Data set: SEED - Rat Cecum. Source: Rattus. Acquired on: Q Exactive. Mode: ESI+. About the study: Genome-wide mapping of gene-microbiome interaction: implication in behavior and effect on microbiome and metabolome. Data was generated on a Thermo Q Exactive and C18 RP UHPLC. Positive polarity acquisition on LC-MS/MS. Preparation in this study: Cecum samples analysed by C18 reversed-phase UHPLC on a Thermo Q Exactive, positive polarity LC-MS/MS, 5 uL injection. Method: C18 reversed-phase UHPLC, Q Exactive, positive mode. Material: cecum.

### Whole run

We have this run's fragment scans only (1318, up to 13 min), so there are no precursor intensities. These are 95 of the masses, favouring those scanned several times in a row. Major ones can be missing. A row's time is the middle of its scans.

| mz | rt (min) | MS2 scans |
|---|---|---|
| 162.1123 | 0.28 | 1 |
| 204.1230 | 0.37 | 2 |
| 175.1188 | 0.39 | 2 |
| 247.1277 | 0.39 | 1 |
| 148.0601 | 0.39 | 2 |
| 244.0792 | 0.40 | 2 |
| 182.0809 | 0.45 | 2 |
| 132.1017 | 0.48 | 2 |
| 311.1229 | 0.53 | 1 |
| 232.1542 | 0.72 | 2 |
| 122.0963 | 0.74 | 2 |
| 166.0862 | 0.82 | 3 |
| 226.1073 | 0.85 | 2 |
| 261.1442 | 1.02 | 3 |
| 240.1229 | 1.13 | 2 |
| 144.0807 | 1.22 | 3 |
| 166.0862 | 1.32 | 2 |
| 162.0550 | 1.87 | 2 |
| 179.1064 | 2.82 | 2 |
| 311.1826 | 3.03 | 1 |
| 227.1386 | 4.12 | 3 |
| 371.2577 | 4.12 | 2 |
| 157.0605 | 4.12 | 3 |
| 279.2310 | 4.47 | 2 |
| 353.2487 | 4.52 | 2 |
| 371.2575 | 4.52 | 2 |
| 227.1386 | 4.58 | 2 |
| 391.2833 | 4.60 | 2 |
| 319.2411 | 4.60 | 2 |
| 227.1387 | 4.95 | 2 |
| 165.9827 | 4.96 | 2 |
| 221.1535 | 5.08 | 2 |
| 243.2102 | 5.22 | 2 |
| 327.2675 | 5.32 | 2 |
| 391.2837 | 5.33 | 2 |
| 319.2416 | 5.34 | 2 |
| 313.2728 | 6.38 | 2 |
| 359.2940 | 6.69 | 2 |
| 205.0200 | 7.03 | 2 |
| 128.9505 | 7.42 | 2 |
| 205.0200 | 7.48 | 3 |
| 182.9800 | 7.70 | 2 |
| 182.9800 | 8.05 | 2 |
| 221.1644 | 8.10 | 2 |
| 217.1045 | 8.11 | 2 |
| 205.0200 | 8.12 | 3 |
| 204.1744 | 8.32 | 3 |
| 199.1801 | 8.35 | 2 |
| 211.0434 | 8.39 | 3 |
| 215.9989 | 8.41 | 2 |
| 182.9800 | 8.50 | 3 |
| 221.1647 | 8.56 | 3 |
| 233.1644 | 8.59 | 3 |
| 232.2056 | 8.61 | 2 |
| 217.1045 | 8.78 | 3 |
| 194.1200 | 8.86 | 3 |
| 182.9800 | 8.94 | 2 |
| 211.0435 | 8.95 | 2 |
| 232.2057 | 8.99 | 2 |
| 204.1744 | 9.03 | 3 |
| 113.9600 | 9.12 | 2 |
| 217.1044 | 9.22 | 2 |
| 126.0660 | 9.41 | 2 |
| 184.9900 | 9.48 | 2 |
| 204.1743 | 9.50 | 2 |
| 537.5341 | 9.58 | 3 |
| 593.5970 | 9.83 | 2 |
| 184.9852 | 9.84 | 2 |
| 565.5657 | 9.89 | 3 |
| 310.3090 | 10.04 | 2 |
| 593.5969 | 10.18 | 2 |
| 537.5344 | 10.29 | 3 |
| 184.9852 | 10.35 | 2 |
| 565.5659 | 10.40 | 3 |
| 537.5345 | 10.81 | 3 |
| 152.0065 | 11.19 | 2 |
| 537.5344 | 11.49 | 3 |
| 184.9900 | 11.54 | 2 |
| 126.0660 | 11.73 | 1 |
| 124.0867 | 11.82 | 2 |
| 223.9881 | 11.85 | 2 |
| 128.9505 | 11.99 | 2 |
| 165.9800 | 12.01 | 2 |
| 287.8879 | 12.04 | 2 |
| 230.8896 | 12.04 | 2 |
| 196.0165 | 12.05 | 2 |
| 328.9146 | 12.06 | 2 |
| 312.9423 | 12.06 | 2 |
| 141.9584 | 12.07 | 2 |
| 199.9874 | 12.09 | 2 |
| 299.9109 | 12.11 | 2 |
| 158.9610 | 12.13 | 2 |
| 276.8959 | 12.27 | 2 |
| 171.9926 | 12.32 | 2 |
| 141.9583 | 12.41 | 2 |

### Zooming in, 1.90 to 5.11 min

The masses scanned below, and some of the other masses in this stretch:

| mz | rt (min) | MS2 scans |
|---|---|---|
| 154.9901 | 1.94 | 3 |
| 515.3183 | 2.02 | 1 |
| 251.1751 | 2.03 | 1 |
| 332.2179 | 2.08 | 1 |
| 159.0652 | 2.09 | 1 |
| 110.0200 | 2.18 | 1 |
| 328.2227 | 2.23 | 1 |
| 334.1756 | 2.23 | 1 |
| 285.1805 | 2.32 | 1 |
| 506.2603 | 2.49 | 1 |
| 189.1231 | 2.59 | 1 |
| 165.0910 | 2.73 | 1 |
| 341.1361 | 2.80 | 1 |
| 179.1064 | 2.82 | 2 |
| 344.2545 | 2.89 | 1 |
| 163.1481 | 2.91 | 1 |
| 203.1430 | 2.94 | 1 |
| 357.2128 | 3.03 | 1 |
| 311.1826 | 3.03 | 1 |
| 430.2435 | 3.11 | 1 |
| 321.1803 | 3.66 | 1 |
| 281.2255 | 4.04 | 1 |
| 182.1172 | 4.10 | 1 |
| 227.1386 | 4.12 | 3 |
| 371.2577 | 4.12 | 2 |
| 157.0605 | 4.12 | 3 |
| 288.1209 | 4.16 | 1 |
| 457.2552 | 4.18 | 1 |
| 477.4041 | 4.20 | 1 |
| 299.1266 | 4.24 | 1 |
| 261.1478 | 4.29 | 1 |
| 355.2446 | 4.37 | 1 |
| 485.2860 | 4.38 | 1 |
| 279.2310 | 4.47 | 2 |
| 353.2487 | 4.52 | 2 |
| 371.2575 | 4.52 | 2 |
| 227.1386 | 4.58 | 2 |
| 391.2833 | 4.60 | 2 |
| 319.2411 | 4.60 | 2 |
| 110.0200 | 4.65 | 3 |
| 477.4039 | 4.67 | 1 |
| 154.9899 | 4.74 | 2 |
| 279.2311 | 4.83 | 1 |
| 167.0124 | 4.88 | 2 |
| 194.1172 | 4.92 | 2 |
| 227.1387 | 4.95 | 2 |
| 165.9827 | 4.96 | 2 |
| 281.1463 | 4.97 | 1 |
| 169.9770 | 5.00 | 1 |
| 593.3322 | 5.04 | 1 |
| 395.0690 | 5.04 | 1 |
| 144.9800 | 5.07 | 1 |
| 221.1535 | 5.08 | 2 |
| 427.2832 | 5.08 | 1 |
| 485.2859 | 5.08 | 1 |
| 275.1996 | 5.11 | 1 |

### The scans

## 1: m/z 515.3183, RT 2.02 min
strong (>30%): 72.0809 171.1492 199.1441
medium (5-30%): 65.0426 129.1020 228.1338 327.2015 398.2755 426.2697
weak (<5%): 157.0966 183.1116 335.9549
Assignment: C23H43N6O7+; most likely C23H42N6O7 as [M+H]+. No structure assigned. (p = 0.81). Class: Carboxylic acids and derivatives.
Assigned peaks: 426.2697: C20H36N5O5+ (C3H7NO2 lost); 398.2755: C19H36N5O4+; 327.2015: C15H27N4O4+; 228.1338: C10H18N3O3+; 199.1441: C10H19N2O2+; 183.1116: C9H15N2O2+; 171.1492: C9H19N2O+; 157.0966: C7H13N2O2+; 129.1020: C6H13N2O+; 72.0809: C4H10N+
Candidates for C23H42N6O7 [M+H]+, with the chance of each: 13% CC(NC(=O)C(NC(=O)C(C)NC(=O)CNC(=O)C(NC(=O)C(N)C(C)C)C(C)C)C(C)C)C(=O)O (in silico); 87% other

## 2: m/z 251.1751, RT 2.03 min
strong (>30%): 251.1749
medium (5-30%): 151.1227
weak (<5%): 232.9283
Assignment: Ion formula probably C14H23N2O2+. (p = 0.78).
Assigned peaks: 251.1749: C14H23N2O2+ precursor; 151.1227: C9H15N2+

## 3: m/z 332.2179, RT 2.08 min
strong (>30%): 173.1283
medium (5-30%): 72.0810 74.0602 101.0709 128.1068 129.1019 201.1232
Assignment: C15H30N3O5+; most likely C15H29N3O5 as [M+H]+. No structure assigned. (p = 1.00). Class: Carboxylic acids and derivatives.
Assigned peaks: 201.1232: C9H17N2O3+; 173.1283: C8H17N2O2+; 129.1019: C6H13N2O+; 128.1068: C7H14NO+; 101.0709: C4H9N2O+; 74.0602: C3H8NO+; 72.0810: C4H10N+
Candidates for C15H29N3O5 [M+H]+, with the chance of each: 21% Thr-Val-Leu, CC(C)CC(NC(=O)C(NC(=O)C(N)C(C)O)C(C)C)C(=O)O; 9% Thr-Val-Ile, CCC(C)C(NC(=O)C(NC(=O)C(N)C(C)O)C(C)C)C(=O)O; 70% other

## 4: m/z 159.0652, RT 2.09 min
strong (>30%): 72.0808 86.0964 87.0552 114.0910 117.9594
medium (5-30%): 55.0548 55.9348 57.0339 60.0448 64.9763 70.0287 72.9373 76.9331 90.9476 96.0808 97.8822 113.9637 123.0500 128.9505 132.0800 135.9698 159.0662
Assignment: Reads as inorganic or metal-containing ion. A better scan would help confirm this. (p = 0.77)

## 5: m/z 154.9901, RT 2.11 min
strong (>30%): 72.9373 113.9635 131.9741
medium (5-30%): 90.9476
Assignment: Reads as inorganic or metal-containing ion. (p = 0.80)

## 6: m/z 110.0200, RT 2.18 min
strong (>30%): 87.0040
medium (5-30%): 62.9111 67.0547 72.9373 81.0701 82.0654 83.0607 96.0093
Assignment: Reads as inorganic or metal-containing ion. A better scan would help confirm this. (p = 0.90)

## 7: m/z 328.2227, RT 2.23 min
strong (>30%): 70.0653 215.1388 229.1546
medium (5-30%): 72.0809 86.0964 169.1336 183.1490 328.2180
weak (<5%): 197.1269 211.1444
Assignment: Tentatively Diprotin B, CC(C)CC(NC(=O)C1CCCN1C(=O)C(N)C(C)C)C(=O)O or a related isomer (C16H29N3O4, [M+H]+). (p = 0.52). Class: Carboxylic acids and derivatives.
Assigned peaks: 229.1546: C11H21N2O3+ (C5H9NO lost); 215.1388: C10H19N2O3+; 211.1444: C11H19N2O2+; 183.1490: C10H19N2O+; 169.1336: C9H17N2O+; 86.0964: C5H12N+; 72.0809: C4H10N+; 70.0653: C4H8N+
Candidates for C16H29N3O4 [M+H]+, with the chance of each: 30% Diprotin B, CC(C)CC(NC(=O)C1CCCN1C(=O)C(N)C(C)C)C(=O)O; 11% CCC(C)C(NC(=O)C1CCCN1C(=O)C(N)C(C)C)C(=O)O; 59% other

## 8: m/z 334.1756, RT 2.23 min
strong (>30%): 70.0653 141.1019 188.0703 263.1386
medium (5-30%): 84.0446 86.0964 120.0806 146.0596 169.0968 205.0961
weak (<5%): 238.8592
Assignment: [M+H]+ of C17H23N3O4; probably Ala-Pro-Phe, CC(N)C(=O)N1CCCC1C(=O)NC(Cc1ccccc1)C(=O)O or a near isomer. (p = 0.75). Class: Polypeptides.
Assigned peaks: 263.1386: C14H19N2O3+ (C3H5NO lost); 205.0961: C11H13N2O2+; 188.0703: C11H10NO2+; 169.0968: C8H13N2O2+; 146.0596: C9H8NO+; 141.1019: C7H13N2O+; 120.0806: C8H10N+; 86.0964: C5H12N+; 84.0446: C4H6NO+; 70.0653: C4H8N+

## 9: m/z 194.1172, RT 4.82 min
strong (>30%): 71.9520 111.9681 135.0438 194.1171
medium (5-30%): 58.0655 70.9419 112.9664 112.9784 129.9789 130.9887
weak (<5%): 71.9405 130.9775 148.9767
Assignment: C11H16NO2+; most likely C11H16NO2 as [M]+. No structure assigned.

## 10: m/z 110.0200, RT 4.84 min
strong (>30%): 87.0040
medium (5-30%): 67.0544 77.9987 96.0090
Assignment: Reads as inorganic or metal-containing ion. A better scan would help confirm this. (p = 0.90)

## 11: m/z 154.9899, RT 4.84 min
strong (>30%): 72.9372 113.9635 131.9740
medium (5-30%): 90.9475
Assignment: Reads as inorganic or metal-containing ion. (p = 0.80)

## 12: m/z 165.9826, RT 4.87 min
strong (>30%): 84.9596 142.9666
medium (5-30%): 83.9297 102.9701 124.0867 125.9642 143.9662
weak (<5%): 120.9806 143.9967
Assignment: Reads as inorganic or metal-containing ion. (p = 0.80)

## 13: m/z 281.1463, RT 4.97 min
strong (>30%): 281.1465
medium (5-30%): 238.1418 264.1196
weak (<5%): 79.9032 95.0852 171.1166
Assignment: C12H22N2NaO4+; most likely C12H22N2O4 as [M+Na]+. No structure assigned. (p = 0.83).
Assigned peaks: 281.1465: C12H22N2NaO4+ precursor; 264.1196: C12H19NNaO4+ (NH3 lost); 238.1418: C11H21NNaO3+ (HNCO lost); 95.0852: C7H11+
Candidates for C12H22N2O4 [M+Na]+, with the chance of each: 14% NC(=O)NC(=O)CCCCCCCCCC(=O)O (in silico); 86% other

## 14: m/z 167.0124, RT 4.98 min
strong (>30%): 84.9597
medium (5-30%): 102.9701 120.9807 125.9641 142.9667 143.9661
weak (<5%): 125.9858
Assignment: Reads as inorganic or metal-containing ion. (p = 0.80)

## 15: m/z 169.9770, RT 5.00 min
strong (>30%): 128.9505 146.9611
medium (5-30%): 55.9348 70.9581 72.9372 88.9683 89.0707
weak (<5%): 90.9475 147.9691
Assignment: Reads as inorganic or metal-containing ion. (p = 0.80)

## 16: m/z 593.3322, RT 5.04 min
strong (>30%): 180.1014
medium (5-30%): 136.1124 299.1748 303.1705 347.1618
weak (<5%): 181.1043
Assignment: [M+H]+ of C33H44N4O6; best candidate, uncertain: Urobilinogen, CCC1=C(C)C(Cc2[nH]c(Cc3[nH]c(CC4NC(=O)C(C)=C4CC)c(C)c3CCC(=O)O)c(CCC(=O)O)c2C)NC1=O. (p = 0.59). Class: Tetrapyrroles and derivatives.
Assigned peaks: 303.1705: C17H23N2O3+; 299.1748: C18H23N2O2+; 180.1014: C10H14NO2+; 136.1124: C9H14N+
Candidates for C33H44N4O6 [M+H]+, with the chance of each: 59% Urobilinogen, CCC1=C(C)C(Cc2[nH]c(Cc3[nH]c(CC4NC(=O)C(C)=C4CC)c(C)c3CCC(=O)O)c(CCC(=O)O)c2C)NC1=O; 8% CCC1=C(C)C(Cc2[nH]c(Cc3[nH]c(CC4NC(=O)C(CC)=C4C)c(C)c3CCC(=O)O)c(CCC(=O)O)c2C)NC1=O; 33% other

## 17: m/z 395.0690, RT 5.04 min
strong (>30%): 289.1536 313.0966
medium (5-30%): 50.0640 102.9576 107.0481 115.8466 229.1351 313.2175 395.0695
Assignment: Ion formula probably C20H15N2O5S+. (p = 0.70). Class: Anthracenes. A better scan would help confirm this.
Assigned peaks: 395.0695: C20H15N2O5S+ precursor; 313.0966: C20H13N2O2+ (H2O3S lost); 107.0481: C7H7O+
Candidates for C20H14N2O5S [M+H]+, with the chance of each: 31% 1-amino-4-anilino-9,10-dioxoanthracene-2-sulfonic acid, Nc1c(S(=O)(=O)O)cc(Nc2ccccc2)c2c1C(=O)c1ccccc1C2=O; 69% other

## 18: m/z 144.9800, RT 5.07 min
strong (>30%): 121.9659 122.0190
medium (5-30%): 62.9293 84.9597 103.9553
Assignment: Reads as inorganic or metal-containing ion. (p = 0.80)

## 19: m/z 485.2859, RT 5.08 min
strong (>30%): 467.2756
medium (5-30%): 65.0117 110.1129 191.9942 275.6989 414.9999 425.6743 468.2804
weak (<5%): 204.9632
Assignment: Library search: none. Ranked ion formulas (unconfirmed): C24H41N2O8+ 0.30. Losses from the precursor: H2O to 467.2756.

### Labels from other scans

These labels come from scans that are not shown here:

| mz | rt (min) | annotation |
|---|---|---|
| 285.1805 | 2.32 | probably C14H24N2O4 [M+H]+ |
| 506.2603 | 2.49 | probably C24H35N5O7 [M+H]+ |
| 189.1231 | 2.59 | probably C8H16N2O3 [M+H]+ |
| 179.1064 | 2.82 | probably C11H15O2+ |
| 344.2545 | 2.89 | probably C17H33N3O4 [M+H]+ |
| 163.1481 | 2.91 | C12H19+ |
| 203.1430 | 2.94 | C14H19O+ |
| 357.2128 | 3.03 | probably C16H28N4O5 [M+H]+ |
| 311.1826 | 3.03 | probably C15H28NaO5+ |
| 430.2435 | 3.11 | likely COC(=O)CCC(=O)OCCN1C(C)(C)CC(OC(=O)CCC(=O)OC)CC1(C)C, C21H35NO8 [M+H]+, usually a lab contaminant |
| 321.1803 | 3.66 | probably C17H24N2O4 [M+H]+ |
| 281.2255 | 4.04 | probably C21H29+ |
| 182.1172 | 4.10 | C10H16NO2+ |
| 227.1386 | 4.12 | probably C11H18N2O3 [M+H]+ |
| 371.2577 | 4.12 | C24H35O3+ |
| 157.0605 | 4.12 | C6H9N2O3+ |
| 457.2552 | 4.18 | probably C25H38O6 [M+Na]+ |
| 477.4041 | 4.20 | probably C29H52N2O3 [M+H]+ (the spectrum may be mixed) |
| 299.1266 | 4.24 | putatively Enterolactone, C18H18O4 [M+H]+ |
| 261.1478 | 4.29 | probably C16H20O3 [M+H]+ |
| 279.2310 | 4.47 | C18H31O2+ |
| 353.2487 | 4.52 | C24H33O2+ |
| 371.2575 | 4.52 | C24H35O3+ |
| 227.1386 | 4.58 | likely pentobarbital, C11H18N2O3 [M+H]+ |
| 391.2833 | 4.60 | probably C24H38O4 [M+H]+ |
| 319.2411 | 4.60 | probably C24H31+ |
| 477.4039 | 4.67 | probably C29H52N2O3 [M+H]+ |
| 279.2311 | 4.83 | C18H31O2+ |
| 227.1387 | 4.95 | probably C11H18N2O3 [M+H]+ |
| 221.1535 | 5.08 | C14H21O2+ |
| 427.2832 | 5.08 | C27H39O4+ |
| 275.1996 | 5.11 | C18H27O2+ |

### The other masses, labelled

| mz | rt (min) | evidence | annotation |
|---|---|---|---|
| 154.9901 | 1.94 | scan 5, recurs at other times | probably an inorganic or metal-containing ion (perhaps background, or a peak's tail) |
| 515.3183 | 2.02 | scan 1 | probably C23H42N6O7 [M+H]+ |
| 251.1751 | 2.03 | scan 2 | tentatively C14H23N2O2+ |
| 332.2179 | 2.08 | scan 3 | probably C15H29N3O5 [M+H]+ |
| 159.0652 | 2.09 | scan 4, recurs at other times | probably an inorganic or metal-containing ion (perhaps background, or a peak's tail) |
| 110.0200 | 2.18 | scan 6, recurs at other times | probably an inorganic or metal-containing ion (perhaps background, or a peak's tail) |
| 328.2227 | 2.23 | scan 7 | tentatively Diprotin B or an isomer, C16H29N3O4 [M+H]+ |
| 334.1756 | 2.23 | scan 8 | likely Ala-Pro-Phe or an isomer, C17H23N3O4 [M+H]+ |
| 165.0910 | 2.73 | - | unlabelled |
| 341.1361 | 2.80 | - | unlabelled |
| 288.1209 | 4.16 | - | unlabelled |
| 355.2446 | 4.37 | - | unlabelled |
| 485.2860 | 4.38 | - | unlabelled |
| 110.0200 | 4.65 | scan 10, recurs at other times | probably an inorganic or metal-containing ion (perhaps background, or a peak's tail) |
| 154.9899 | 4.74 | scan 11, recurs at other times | probably an inorganic or metal-containing ion (perhaps background, or a peak's tail) |
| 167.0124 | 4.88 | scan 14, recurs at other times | probably an inorganic or metal-containing ion (perhaps background, or a peak's tail) |
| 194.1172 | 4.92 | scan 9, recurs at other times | probably C11H16NO2 [M]+ (perhaps background, or a peak's tail) |
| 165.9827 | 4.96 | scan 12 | probably an inorganic or metal-containing ion |
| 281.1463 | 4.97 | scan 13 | probably C12H22N2O4 [M+Na]+ |
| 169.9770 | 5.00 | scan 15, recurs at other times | probably an inorganic or metal-containing ion (perhaps background, or a peak's tail) |
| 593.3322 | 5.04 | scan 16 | tentatively Urobilinogen, C33H44N4O6 [M+H]+ |
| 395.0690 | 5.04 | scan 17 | tentatively C20H15N2O5S+ |
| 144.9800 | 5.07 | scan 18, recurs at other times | probably an inorganic or metal-containing ion (perhaps background, or a peak's tail) |
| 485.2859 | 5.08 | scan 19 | unlabelled |